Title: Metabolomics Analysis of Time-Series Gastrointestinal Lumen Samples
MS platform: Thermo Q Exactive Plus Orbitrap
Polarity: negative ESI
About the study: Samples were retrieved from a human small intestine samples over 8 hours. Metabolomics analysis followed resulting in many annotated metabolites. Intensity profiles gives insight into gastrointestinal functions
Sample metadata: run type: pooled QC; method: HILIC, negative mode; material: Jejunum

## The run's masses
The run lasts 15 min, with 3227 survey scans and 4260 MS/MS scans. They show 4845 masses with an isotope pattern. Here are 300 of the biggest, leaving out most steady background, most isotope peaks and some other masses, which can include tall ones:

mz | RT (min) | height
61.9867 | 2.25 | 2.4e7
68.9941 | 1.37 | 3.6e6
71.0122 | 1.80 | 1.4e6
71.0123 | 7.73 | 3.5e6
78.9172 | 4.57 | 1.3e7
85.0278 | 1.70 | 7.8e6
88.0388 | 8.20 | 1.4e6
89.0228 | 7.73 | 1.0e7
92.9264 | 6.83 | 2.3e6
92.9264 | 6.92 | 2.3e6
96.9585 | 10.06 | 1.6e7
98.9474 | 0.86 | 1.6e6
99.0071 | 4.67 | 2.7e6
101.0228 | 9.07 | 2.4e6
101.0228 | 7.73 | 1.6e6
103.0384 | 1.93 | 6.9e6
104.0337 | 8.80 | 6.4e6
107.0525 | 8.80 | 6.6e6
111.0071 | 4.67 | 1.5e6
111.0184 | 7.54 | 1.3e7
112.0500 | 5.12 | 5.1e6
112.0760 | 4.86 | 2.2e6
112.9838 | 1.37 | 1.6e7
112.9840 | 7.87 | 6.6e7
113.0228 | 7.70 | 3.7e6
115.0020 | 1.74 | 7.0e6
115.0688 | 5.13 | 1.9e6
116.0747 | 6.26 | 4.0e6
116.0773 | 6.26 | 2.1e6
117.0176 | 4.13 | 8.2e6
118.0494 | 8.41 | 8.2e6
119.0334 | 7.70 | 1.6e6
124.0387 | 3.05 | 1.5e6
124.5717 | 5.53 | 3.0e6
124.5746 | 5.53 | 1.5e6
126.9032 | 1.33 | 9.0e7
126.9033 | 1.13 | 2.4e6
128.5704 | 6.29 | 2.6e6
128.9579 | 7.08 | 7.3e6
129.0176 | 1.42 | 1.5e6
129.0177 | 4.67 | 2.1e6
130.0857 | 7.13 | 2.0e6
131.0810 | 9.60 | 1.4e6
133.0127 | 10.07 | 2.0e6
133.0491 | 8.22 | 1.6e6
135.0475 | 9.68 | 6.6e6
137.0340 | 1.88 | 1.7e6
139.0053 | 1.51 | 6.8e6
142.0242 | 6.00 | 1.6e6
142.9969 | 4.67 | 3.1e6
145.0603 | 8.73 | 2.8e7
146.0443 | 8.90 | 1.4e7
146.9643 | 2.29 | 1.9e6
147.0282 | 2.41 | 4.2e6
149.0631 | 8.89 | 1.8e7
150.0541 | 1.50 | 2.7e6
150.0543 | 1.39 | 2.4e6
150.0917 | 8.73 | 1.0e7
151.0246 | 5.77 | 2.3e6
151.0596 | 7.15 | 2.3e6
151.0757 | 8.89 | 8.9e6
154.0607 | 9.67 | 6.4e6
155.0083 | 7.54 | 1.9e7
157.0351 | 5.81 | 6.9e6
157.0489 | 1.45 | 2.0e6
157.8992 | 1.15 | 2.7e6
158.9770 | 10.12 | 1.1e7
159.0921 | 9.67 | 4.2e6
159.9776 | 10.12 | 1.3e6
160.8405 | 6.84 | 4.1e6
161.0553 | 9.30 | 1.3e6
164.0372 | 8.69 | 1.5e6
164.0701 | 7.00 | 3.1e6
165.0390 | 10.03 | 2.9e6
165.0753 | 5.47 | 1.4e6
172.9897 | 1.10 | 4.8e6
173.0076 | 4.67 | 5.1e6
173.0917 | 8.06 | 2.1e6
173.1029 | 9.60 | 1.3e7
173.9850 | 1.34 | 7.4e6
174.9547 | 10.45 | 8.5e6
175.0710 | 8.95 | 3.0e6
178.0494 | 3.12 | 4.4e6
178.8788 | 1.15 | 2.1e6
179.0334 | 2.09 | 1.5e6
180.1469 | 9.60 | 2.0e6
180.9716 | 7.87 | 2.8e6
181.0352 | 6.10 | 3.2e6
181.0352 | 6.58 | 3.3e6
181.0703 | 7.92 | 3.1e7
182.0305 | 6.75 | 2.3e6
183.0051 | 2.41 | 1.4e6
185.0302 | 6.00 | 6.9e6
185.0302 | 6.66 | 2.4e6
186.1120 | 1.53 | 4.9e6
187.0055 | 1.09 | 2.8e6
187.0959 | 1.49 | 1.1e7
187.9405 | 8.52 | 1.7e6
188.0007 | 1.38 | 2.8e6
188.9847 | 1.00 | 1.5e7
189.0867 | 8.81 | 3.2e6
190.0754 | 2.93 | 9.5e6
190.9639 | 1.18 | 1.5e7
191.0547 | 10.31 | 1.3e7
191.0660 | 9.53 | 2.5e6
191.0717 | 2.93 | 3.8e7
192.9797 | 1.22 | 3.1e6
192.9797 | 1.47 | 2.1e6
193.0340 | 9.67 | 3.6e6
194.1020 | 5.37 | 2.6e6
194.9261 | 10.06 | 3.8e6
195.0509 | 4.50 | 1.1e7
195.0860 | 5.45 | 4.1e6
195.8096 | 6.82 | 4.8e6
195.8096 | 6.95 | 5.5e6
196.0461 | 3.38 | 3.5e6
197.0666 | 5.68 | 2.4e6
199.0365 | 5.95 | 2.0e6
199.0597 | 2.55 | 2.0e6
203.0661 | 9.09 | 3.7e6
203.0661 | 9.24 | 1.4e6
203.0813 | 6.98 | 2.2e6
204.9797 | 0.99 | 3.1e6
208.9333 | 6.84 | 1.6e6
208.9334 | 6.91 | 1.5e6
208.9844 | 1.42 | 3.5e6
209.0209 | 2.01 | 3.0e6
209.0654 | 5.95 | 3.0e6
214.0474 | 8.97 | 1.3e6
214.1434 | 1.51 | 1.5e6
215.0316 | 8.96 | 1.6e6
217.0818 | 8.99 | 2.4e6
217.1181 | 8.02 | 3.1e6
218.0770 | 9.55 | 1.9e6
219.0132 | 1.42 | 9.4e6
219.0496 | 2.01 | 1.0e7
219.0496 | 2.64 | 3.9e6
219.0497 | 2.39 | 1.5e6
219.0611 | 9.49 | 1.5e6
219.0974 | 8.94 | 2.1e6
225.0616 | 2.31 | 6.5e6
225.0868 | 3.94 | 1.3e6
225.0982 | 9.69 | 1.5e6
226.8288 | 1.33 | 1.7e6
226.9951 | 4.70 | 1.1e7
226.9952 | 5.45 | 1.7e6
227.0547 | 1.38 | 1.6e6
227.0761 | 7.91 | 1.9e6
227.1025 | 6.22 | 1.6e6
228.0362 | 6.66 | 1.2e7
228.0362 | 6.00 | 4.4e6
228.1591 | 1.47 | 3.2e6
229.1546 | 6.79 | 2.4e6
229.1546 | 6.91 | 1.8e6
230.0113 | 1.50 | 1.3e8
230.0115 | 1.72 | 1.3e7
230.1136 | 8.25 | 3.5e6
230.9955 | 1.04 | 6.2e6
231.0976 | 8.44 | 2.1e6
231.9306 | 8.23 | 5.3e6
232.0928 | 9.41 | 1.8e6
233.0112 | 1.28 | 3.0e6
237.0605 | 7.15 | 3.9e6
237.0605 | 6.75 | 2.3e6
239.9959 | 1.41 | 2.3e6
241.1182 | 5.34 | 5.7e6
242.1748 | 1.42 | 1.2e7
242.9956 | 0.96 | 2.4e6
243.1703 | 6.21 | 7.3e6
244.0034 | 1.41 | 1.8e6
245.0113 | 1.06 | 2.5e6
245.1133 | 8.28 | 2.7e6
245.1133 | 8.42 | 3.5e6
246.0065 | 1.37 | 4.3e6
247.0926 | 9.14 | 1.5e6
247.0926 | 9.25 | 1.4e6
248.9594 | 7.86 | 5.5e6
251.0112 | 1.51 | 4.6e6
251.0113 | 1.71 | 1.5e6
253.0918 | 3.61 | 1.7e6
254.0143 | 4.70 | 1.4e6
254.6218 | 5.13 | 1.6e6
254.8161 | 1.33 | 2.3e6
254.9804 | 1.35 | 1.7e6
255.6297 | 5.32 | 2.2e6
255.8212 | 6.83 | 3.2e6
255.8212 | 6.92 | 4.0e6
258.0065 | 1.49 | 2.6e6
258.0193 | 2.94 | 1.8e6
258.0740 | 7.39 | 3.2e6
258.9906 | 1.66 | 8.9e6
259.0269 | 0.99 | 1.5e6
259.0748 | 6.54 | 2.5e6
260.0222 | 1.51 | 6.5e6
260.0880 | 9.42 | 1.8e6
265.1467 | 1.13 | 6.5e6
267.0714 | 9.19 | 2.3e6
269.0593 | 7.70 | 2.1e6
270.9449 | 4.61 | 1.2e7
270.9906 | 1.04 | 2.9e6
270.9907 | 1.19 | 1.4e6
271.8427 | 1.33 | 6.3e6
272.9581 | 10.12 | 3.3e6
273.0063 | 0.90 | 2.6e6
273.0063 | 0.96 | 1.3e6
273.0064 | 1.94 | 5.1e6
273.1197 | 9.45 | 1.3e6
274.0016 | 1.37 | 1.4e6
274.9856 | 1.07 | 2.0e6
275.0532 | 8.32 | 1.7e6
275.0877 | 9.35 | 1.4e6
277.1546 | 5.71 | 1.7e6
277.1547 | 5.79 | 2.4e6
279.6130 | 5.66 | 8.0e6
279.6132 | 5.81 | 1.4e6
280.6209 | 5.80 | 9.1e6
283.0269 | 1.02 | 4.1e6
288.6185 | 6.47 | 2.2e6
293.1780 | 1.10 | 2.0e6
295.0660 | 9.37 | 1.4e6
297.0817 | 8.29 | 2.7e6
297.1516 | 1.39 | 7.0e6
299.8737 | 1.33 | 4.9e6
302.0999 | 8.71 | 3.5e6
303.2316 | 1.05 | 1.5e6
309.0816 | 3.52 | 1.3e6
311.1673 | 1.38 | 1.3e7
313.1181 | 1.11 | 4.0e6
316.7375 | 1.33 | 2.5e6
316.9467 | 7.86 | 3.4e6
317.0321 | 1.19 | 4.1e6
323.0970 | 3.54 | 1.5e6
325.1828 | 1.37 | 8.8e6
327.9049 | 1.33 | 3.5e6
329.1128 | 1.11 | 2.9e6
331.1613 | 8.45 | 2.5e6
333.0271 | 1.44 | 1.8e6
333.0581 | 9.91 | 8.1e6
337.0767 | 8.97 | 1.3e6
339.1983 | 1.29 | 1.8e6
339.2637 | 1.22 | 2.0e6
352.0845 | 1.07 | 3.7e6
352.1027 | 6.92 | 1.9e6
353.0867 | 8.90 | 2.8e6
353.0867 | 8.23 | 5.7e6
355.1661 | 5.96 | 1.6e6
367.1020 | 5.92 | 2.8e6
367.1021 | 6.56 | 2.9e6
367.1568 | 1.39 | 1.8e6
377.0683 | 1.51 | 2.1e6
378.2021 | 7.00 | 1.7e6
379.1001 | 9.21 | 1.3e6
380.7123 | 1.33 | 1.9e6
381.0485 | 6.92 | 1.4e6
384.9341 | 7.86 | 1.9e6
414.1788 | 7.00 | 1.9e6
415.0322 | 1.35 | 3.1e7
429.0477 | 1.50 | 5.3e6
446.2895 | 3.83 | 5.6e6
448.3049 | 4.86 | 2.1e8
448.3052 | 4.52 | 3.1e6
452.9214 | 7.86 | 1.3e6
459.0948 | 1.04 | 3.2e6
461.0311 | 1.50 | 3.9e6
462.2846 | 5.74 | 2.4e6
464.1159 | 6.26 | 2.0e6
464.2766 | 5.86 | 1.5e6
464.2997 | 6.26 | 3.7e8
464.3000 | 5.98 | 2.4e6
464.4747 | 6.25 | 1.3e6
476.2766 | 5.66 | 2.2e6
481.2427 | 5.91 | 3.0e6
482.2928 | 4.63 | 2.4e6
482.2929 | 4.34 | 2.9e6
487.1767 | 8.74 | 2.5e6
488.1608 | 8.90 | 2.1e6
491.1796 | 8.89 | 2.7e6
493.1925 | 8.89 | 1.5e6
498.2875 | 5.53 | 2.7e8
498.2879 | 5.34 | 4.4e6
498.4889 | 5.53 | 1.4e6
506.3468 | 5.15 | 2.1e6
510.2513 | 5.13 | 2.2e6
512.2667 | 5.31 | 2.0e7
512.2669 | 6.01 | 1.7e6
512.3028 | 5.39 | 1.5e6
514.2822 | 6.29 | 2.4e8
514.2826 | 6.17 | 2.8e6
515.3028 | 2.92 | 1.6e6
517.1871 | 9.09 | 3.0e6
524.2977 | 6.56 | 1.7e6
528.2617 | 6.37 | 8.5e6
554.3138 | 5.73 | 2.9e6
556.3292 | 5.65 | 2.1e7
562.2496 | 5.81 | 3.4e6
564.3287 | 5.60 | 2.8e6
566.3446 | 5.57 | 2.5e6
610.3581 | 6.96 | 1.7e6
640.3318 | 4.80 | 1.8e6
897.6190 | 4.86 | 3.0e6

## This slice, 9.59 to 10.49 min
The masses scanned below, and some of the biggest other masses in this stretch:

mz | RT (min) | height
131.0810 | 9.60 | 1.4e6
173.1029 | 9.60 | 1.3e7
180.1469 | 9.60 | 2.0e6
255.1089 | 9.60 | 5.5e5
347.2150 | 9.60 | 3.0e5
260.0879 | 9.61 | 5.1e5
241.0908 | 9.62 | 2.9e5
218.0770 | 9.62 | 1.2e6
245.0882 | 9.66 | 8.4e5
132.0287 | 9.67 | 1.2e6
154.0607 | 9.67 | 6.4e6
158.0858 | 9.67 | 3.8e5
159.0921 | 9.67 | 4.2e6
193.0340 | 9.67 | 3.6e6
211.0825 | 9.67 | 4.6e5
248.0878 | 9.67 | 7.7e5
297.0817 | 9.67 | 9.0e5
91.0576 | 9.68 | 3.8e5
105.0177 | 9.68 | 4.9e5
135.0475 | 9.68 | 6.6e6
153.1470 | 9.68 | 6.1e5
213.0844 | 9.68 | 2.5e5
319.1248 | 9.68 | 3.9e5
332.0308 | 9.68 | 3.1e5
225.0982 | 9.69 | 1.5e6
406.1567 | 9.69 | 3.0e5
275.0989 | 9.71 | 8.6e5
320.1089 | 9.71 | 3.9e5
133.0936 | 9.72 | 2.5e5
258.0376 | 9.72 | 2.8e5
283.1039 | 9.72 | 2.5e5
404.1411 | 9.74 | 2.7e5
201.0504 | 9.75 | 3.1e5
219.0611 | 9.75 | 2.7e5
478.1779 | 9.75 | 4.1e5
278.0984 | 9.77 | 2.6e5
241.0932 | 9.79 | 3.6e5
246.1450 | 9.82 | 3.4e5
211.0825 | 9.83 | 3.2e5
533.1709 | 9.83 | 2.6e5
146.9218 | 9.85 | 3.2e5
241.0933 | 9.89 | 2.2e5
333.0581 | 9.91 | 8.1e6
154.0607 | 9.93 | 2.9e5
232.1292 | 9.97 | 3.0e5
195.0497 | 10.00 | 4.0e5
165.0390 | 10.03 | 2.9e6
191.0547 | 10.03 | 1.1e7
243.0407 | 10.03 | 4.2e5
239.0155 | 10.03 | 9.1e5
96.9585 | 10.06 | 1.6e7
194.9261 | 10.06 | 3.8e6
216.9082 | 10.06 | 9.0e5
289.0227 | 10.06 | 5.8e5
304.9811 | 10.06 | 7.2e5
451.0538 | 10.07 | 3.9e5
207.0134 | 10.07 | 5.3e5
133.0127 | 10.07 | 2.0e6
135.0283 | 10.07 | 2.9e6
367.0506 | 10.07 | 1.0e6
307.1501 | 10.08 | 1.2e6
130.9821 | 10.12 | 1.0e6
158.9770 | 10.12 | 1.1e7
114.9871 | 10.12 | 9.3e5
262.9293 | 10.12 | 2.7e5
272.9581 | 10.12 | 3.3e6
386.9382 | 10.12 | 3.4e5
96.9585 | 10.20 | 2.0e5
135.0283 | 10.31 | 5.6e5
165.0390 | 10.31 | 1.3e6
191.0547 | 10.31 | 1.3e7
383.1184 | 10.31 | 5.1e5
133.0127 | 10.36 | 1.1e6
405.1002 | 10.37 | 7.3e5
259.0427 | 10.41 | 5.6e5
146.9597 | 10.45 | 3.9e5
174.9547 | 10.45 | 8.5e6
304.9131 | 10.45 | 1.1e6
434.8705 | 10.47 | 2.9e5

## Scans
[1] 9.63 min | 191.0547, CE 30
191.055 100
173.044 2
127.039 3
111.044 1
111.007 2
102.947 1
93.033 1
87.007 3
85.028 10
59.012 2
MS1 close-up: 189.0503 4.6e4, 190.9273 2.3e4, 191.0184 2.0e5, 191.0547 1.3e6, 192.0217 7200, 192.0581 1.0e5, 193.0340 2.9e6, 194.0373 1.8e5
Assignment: Fragment formulas: 173.044 C7H9O5-, 127.039 C6H7O3-, 87.007 C3H3O3-, 85.028 C4H5O2-. [M-H]-, C7H12O6, O=C(O)C1(O)CC(O)C(O)C(O)C1, Quinic acid [level 2]. Belongs to Organic oxygen compounds / Organooxygen compounds.

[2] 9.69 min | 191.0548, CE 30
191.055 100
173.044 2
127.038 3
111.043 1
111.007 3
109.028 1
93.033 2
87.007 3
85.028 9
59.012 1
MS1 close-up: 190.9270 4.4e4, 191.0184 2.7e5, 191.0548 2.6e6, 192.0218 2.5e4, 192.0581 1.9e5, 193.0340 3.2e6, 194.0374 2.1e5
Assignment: Peaks explained: 173.044 C7H9O5-, 127.038 C6H7O3-, 87.007 C3H3O3-, 85.028 C4H5O2-. Neutral formula C7H12O6 ([M-H]-); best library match Quinic acid, SMILES O=C(O)C1(O)CC(O)C(O)C(O)C1. Belongs to Organic oxygen compounds > Organooxygen compounds.

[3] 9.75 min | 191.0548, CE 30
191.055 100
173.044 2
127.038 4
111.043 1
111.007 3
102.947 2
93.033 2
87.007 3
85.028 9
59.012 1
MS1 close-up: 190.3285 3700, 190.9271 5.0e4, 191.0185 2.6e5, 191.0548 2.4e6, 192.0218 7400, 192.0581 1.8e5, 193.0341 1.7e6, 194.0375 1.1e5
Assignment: Assigned ions: 127.038 C6H7O3-, 85.028 C4H5O2-. C7H12O6, seen as [M-H]-. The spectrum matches Quinic acid, O=C(O)C1(O)CC(O)C(O)C(O)C1 (MSI level 2). Isomers are not excluded.

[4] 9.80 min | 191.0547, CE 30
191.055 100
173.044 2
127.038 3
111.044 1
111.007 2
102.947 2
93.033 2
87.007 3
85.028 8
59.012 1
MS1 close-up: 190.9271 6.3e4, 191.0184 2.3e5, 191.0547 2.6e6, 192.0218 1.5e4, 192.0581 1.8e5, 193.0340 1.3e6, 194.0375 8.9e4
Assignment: Assigned product ions: 127.038 C6H7O3-, 93.033 C6H5O-, 87.007 C3H3O3-, 85.028 C4H5O2-. [M-H]-, C7H12O6, O=C(O)C1(O)CC(O)C(O)C(O)C1, Quinic acid [level 2]

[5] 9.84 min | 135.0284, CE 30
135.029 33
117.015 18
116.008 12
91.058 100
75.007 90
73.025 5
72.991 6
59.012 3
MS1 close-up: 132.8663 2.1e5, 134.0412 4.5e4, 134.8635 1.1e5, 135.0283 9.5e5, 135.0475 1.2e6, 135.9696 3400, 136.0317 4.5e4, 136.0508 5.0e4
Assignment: Marker ions: 59.012 acetate or sugar cross-ring ion. [M-H]- of Threonic acid (C4H8O5); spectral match. OC(CO)C(O)C(=O)O

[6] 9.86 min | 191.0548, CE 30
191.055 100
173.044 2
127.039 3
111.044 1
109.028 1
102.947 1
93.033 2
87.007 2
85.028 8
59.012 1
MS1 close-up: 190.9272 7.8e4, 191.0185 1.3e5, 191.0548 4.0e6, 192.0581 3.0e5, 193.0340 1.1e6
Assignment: Assigned product ions: 127.039 C6H7O3-, 93.033 C6H5O-, 87.007 C3H3O3-, 85.028 C4H5O2-. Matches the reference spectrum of Quinic acid. Formula C7H12O6, ion [M-H]-, structure O=C(O)C1(O)CC(O)C(O)C(O)C1.

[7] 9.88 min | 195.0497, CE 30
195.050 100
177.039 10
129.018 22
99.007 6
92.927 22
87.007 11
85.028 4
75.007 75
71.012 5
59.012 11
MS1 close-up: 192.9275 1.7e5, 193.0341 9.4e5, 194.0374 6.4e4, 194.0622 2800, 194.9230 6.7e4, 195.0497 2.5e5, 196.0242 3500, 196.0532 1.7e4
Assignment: Assigned product ions: 177.039 C6H9O6-, 129.018 C5H5O4-, 99.007 C4H3O3-, 87.007 C3H3O3-, 75.007 C2H3O3-, 59.012 C2H3O2-. Tentative: Gluconic acid (C6H12O7, [M-H]-), O=C(O)C(O)C(O)C(O)C(O)CO, or a close isomer. A positional isomer or stereoisomer could give the same spectrum.

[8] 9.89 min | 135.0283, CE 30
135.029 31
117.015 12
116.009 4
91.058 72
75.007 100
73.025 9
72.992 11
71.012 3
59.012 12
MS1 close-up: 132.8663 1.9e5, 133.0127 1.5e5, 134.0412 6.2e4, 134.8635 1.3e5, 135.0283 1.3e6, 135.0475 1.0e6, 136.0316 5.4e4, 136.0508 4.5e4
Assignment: Characteristic ions: 59.012 acetate or sugar cross-ring ion. C4H8O5, seen as [M-H]-. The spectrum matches Threonic acid, O=C(O)C(O)C(O)CO (MSI level 2).

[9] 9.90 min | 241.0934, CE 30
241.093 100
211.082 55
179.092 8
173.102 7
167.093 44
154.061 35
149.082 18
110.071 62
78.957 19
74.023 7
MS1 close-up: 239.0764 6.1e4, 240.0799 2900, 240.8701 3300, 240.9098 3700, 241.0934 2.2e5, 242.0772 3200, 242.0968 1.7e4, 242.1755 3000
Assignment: Assigned product ions: 211.082 C8H11N4O3-, 167.093 C7H11N4O-, 110.071 C5H8N3-. The ion is C9H13N4O4-. (p = 1.00) Class: Carboxylic acids and derivatives.

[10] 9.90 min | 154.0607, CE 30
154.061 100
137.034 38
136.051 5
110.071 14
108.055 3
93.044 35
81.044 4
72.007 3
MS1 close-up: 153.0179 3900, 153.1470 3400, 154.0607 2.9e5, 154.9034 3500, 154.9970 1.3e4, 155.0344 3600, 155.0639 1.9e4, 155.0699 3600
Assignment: Fragments: 137.034 C6H5N2O2-, 136.051 C6H6N3O-, 110.071 C5H8N3-, 93.044 C5H5N2-, 81.044 C4H5N2-, 72.007 C2H2NO2-. [M-H]- of histidine (C6H9N3O2); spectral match. NC(Cc1c[nH]cn1)C(=O)O. Class: Organic acids and derivatives > Carboxylic acids and derivatives.

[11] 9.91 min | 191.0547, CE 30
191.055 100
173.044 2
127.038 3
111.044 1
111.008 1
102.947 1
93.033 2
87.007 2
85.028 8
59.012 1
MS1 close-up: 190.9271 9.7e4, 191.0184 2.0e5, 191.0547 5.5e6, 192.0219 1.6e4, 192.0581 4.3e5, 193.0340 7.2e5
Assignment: Fragment formulas: 127.038 C6H7O3-, 85.028 C4H5O2-. C7H12O6, seen as [M-H]-. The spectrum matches Quinic acid, OC1CC(O)(C(=O)O)CC(O)C1O (MSI level 2).

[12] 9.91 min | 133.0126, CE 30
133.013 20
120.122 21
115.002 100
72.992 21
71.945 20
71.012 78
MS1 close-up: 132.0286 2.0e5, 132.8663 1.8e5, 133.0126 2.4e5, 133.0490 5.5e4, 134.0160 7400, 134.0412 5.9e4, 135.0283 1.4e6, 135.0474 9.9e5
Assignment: Peaks explained: 115.002 C4H3O4-, 72.992 C2HO3-, 71.012 C3H3O2-. The ion is C4H5O5-. (p = 0.92)

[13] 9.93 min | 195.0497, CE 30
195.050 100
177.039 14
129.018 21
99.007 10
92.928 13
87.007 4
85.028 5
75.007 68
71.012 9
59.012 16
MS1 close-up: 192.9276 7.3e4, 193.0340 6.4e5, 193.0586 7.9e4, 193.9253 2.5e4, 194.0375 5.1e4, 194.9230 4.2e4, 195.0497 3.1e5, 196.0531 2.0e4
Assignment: Peaks explained: 129.018 C5H5O4-, 75.007 C2H3O3-. Level 3: C6H12O7 | [M-H]- | Gluconic acid or isomer | O=C(O)C(O)C(O)C(O)C(O)CO. Class: Organooxygen compounds.

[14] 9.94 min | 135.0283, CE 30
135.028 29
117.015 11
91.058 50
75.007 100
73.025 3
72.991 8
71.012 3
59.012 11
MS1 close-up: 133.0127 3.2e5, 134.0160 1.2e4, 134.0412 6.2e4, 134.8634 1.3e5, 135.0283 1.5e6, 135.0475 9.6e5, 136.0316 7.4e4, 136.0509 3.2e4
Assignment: Fragments: 75.007 C2H3O3-, 59.012 C2H3O2-. Neutral formula C4H8O5 ([M-H]-); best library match Threonic acid, SMILES O=C(O)C(O)C(O)CO. (Organic oxygen compounds / Organooxygen compounds)

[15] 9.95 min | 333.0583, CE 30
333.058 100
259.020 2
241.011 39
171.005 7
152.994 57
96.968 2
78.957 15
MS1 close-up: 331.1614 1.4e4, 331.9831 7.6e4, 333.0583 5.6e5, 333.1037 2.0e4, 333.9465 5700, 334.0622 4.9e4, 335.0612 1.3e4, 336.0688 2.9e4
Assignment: Peaks explained: 241.011 C6H10O8P-, 171.005 C3H8O6P-, 152.994 C3H6O5P-, 96.968 H2O4P-, 78.957 O3P-. Likely formula C9H19O11P ([M-H]-, ion C9H18O11P-). (p = 1.00). Class: Glycerophospholipids.
Chance of each structure for C9H19O11P [M-H]-: 0.49 Glycerylphosphoinositol, O=P(O)(OCC(O)CO)OC1C(O)C(O)C(O)C(O)C1O; 0.07 O=P(O)(OCC(O)CO)OC1OC(CO)C(O)C(O)C1O; 0.03 O=P(O)(OC(CO)CO)OC1C(O)C(O)C(O)C(O)C1O (in silico); 0.41 other

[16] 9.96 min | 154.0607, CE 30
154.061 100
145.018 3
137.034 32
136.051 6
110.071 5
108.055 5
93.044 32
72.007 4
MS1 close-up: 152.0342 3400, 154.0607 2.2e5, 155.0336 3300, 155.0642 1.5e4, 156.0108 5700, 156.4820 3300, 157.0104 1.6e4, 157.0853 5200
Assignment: The precursor loses H3N (ammonia) to 137.034. [M-H]- of histidine (C6H9N3O2); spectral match. NC(Cc1c[nH]cn1)C(=O)O

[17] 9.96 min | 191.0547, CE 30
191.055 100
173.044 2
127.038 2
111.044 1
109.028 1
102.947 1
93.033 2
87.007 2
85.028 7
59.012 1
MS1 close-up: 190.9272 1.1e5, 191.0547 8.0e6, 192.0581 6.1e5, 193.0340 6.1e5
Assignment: Assigned product ions: 173.044 C7H9O5-, 127.038 C6H7O3-, 93.033 C6H5O-, 85.028 C4H5O2-. C7H12O6, seen as [M-H]-. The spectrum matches Quinic acid, O=C(O)C1(O)CC(O)C(O)C(O)C1 (MSI level 2).

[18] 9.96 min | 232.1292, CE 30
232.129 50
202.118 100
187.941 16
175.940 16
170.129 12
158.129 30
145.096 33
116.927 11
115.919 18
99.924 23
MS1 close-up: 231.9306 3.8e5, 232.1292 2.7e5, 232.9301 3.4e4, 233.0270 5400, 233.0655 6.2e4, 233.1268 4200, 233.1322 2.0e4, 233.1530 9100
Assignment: Ranked ion formulas (unconfirmed): C9H18N3O4- 0.37. Mass differences fit CH2O to 202.118, C2H2O3 to 158.129. The spectrum may be mixed.

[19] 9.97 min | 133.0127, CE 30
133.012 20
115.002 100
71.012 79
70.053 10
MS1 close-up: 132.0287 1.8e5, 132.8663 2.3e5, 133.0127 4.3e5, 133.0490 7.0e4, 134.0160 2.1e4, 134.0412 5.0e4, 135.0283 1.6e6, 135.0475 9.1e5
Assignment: Assigned product ions: 115.002 C4H3O4-, 71.012 C3H3O2-. The ion is C4H5O5-. (p = 1.00)

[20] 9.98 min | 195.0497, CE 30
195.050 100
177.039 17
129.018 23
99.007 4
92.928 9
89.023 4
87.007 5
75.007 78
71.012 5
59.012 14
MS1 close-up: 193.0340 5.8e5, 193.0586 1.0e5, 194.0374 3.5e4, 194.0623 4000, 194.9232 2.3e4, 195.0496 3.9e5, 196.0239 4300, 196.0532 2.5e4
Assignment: Assigned ions: 129.018 C5H5O4-, 75.007 C2H3O3-. Formula C6H12O7, ion [M-H]-. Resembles Gluconic acid (O=C(O)C(O)C(O)C(O)C(O)CO) but not peak for peak; possibly an isomer. Class: Organic oxygen compounds / Organooxygen compounds.

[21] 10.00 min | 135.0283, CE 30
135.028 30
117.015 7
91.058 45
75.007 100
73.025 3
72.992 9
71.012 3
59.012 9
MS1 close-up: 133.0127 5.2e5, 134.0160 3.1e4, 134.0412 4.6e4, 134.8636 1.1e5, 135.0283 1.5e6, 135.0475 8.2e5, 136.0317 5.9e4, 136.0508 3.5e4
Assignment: Assigned product ions: 75.007 C2H3O3-, 72.992 C2HO3-, 71.012 C3H3O2-, 59.012 C2H3O2-. C4H8O5, seen as [M-H]-. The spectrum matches Threonic acid, O=C(O)C(O)C(O)CO (MSI level 2). Stereochemistry is not determined.

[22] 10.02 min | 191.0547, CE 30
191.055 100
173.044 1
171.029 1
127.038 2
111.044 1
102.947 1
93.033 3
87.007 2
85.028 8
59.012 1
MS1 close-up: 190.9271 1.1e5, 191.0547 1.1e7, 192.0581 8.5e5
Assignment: Peaks explained: 173.044 C7H9O5-, 127.038 C6H7O3-, 111.044 C6H7O2-, 93.033 C6H5O-, 87.007 C3H3O3-, 85.028 C4H5O2-. Neutral formula C7H12O6 ([M-H]-); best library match Quinic acid, SMILES OC1CC(O)(C(=O)O)CC(O)C1O. (Organic oxygen compounds > Organooxygen compounds)

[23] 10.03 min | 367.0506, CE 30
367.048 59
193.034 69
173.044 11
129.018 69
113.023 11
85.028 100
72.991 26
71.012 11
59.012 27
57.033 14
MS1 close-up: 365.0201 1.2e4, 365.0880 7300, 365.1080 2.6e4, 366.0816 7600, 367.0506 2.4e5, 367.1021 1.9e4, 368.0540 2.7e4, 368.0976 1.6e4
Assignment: Peaks explained: 193.034 C6H9O7-, 85.028 C4H5O2-. Likely formula C12H16O13 ([M-H]-, ion C12H15O13-). (p = 0.98)

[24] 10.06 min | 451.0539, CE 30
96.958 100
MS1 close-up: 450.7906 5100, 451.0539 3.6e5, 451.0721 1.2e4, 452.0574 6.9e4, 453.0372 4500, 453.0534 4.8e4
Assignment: Tentative composition C16H19O13S-. (p = 0.70).
Chance of each structure for C16H20O13S [M-H]-: 0.11 O=C(CC(OS(=O)(=O)O)c1ccc(O)c(O)c1)OC1CC(O)(C(=O)O)CC(O)C1O (in silico); 0.89 other

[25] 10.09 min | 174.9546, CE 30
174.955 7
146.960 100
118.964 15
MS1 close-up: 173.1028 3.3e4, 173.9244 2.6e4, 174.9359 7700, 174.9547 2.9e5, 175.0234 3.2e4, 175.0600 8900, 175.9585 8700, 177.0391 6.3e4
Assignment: Likely inorganic or metal-containing ion. This scan alone may not settle the call. (p = 0.78)

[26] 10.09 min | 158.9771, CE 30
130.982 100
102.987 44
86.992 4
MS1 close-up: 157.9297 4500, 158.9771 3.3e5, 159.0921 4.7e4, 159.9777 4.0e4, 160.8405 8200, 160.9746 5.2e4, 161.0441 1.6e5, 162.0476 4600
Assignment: Probably not a sample metabolite as such: magnesium adduct ion, MgC3H3O6-. (p = 0.86)

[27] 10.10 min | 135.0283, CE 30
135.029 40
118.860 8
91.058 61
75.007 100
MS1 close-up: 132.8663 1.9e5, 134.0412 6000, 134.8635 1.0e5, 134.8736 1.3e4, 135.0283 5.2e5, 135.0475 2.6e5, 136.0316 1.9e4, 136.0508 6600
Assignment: The ion is C4H7O5-. This scan alone may not settle the call. (p = 0.90)

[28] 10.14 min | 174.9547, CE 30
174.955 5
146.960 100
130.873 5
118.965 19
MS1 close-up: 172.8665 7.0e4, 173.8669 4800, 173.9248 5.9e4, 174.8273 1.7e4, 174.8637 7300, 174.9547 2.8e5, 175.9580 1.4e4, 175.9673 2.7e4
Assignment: Probably not a sample metabolite as such: calcium adduct ion, CaC3H3O6-. (p = 0.89)

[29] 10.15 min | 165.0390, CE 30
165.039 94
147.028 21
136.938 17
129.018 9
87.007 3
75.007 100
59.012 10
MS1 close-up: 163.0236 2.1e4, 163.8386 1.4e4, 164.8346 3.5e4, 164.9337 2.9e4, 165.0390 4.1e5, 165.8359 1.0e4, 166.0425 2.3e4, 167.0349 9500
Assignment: Assigned product ions: 147.028 C5H7O5-, 75.007 C2H3O3-, 59.012 C2H3O2-. Likely Xylonic acid, O=C(O)C(O)C(O)C(O)CO (C5H10O6, [M-H]-). (p = 0.76). Class: Organooxygen compounds.
Chance of each structure for C5H10O6 [M-H]-: 0.76 Xylonic acid, O=C(O)C(O)C(O)C(O)CO; 0.24 other

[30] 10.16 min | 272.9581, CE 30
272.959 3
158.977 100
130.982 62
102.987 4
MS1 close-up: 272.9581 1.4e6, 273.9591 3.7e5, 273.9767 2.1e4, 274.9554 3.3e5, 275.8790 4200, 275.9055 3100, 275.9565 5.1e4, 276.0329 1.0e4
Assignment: Likely inorganic or metal-containing ion. (p = 0.80)

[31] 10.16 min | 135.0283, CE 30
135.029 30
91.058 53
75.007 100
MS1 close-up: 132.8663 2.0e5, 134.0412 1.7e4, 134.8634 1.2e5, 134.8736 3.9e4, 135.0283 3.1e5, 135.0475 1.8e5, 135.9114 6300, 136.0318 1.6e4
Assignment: The ion is C4H7O5-. This scan alone may not settle the call. (p = 0.90) The spectrum may be mixed.

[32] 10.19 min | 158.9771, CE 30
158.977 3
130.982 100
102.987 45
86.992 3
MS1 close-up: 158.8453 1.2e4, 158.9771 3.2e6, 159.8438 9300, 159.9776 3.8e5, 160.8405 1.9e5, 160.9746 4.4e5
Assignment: Probably not a sample metabolite as such: magnesium adduct ion, MgC3H3O6-. (p = 0.86)

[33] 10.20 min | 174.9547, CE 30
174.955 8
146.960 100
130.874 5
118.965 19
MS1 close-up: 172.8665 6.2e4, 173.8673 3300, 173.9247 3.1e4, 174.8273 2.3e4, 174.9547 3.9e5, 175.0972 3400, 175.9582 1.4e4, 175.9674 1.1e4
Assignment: Probably not a sample metabolite as such: calcium adduct ion, CaC3H3O6-. (p = 0.89)

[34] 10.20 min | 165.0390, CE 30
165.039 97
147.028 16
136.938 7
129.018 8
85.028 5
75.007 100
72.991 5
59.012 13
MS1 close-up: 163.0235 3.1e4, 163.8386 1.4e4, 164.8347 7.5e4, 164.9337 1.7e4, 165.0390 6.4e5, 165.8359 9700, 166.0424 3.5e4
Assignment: Assigned ions: 147.028 C5H7O5-, 129.018 C5H5O4-, 85.028 C4H5O2-, 75.007 C2H3O3-, 72.991 C2HO3-, 59.012 C2H3O2-. Likely Xylonic acid, O=C(O)C(O)C(O)C(O)CO (C5H10O6, [M-H]-). (p = 0.78). Class: Organooxygen compounds.
Chance of each structure for C5H10O6 [M-H]-: 0.78 Xylonic acid, O=C(O)C(O)C(O)C(O)CO; 0.22 other

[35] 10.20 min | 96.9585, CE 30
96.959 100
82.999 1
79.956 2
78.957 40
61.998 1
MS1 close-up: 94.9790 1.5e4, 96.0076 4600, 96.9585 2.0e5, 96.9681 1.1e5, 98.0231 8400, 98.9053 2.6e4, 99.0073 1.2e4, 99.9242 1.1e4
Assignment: Likely inorganic or metal-containing ion. (p = 0.65)

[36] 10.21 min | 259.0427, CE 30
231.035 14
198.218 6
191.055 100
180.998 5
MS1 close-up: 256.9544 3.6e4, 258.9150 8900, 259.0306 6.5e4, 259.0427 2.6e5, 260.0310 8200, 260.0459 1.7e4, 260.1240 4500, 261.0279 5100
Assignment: Tentatively Quinic acid, O=C(O)C1(O)CC(O)C(O)C(O)C1 (C7H12O6, [M-H+HCOONa]-). (p = 0.70) Class: Organooxygen compounds. Another ion of the same compound would help confirm this.

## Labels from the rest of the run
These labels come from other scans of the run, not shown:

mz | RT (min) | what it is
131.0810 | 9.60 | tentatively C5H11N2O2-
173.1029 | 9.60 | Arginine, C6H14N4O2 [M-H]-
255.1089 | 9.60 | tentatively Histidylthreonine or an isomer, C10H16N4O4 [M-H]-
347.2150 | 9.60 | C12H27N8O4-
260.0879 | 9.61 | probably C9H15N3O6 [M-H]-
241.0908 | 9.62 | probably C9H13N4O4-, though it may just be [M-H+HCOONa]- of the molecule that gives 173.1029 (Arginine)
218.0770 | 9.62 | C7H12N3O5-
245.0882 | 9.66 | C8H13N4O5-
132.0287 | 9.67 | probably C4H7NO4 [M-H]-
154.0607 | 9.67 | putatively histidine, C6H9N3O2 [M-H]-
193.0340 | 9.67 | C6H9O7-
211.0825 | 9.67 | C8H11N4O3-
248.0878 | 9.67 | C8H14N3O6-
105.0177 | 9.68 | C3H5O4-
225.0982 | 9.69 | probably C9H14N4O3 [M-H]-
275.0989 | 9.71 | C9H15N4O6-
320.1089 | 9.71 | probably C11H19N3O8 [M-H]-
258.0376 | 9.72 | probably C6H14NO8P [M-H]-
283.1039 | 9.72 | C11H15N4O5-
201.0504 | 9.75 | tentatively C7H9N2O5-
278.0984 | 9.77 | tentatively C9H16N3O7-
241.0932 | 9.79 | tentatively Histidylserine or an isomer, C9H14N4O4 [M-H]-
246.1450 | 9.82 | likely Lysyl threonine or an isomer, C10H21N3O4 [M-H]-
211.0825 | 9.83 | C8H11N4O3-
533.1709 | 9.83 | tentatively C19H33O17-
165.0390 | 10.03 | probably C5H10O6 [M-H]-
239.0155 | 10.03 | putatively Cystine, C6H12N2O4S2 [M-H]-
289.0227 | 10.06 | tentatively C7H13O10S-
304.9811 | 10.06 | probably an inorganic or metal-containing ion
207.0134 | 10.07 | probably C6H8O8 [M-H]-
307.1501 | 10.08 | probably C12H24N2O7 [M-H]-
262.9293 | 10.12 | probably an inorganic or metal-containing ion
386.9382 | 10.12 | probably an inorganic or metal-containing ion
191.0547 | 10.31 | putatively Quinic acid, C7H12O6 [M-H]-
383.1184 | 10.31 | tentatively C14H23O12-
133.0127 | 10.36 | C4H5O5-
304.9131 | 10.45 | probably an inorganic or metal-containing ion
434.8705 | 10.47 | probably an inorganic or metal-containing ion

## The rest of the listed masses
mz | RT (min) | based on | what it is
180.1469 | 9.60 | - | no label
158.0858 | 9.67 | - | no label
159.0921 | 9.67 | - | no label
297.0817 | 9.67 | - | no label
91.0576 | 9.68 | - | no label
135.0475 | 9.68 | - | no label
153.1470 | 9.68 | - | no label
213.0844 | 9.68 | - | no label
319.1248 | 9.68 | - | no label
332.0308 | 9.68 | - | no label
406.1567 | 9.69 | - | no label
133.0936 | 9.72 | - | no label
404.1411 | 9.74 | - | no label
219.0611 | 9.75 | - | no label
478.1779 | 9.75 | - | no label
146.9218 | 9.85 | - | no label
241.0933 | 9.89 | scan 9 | C9H13N4O4-
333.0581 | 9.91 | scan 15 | probably C9H19O11P [M-H]-
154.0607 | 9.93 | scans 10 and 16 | putatively histidine, C6H9N3O2 [M-H]-
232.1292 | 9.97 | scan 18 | no label
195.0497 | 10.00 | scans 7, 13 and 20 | tentatively Gluconic acid or an isomer, C6H12O7 [M-H]-
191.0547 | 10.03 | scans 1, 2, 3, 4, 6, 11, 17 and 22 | putatively Quinic acid, C7H12O6 [M-H]-
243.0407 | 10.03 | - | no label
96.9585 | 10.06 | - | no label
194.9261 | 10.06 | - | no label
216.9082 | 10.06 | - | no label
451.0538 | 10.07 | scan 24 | tentatively C16H19O13S-
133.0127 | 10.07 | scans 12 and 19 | C4H5O5-
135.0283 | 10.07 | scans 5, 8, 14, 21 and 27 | putatively Threonic acid, C4H8O5 [M-H]-
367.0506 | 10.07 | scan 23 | probably C12H16O13 [M-H]-
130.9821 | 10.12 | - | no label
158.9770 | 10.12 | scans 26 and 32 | probably a magnesium adduct ion
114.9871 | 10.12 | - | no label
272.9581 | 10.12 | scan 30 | probably an inorganic or metal-containing ion
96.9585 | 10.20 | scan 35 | probably an inorganic or metal-containing ion
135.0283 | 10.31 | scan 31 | probably C4H7O5- (the spectrum may be mixed)
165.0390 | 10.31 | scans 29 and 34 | likely Xylonic acid, C5H10O6 [M-H]-
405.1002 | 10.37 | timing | probably [2M+Na-2H]- of the molecule that gives 191.0547 (putatively Quinic acid)
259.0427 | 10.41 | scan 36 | tentatively Quinic acid, C7H12O6 [M-H+HCOONa]-
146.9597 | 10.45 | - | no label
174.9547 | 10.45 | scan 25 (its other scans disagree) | probably an inorganic or metal-containing ion

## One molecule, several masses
- At 10.31 min, 2 masses probably come from one molecule, putatively Quinic acid (C7H12O6): 191.0547 [M-H]- and 405.1002 [2M+Na-2H]-.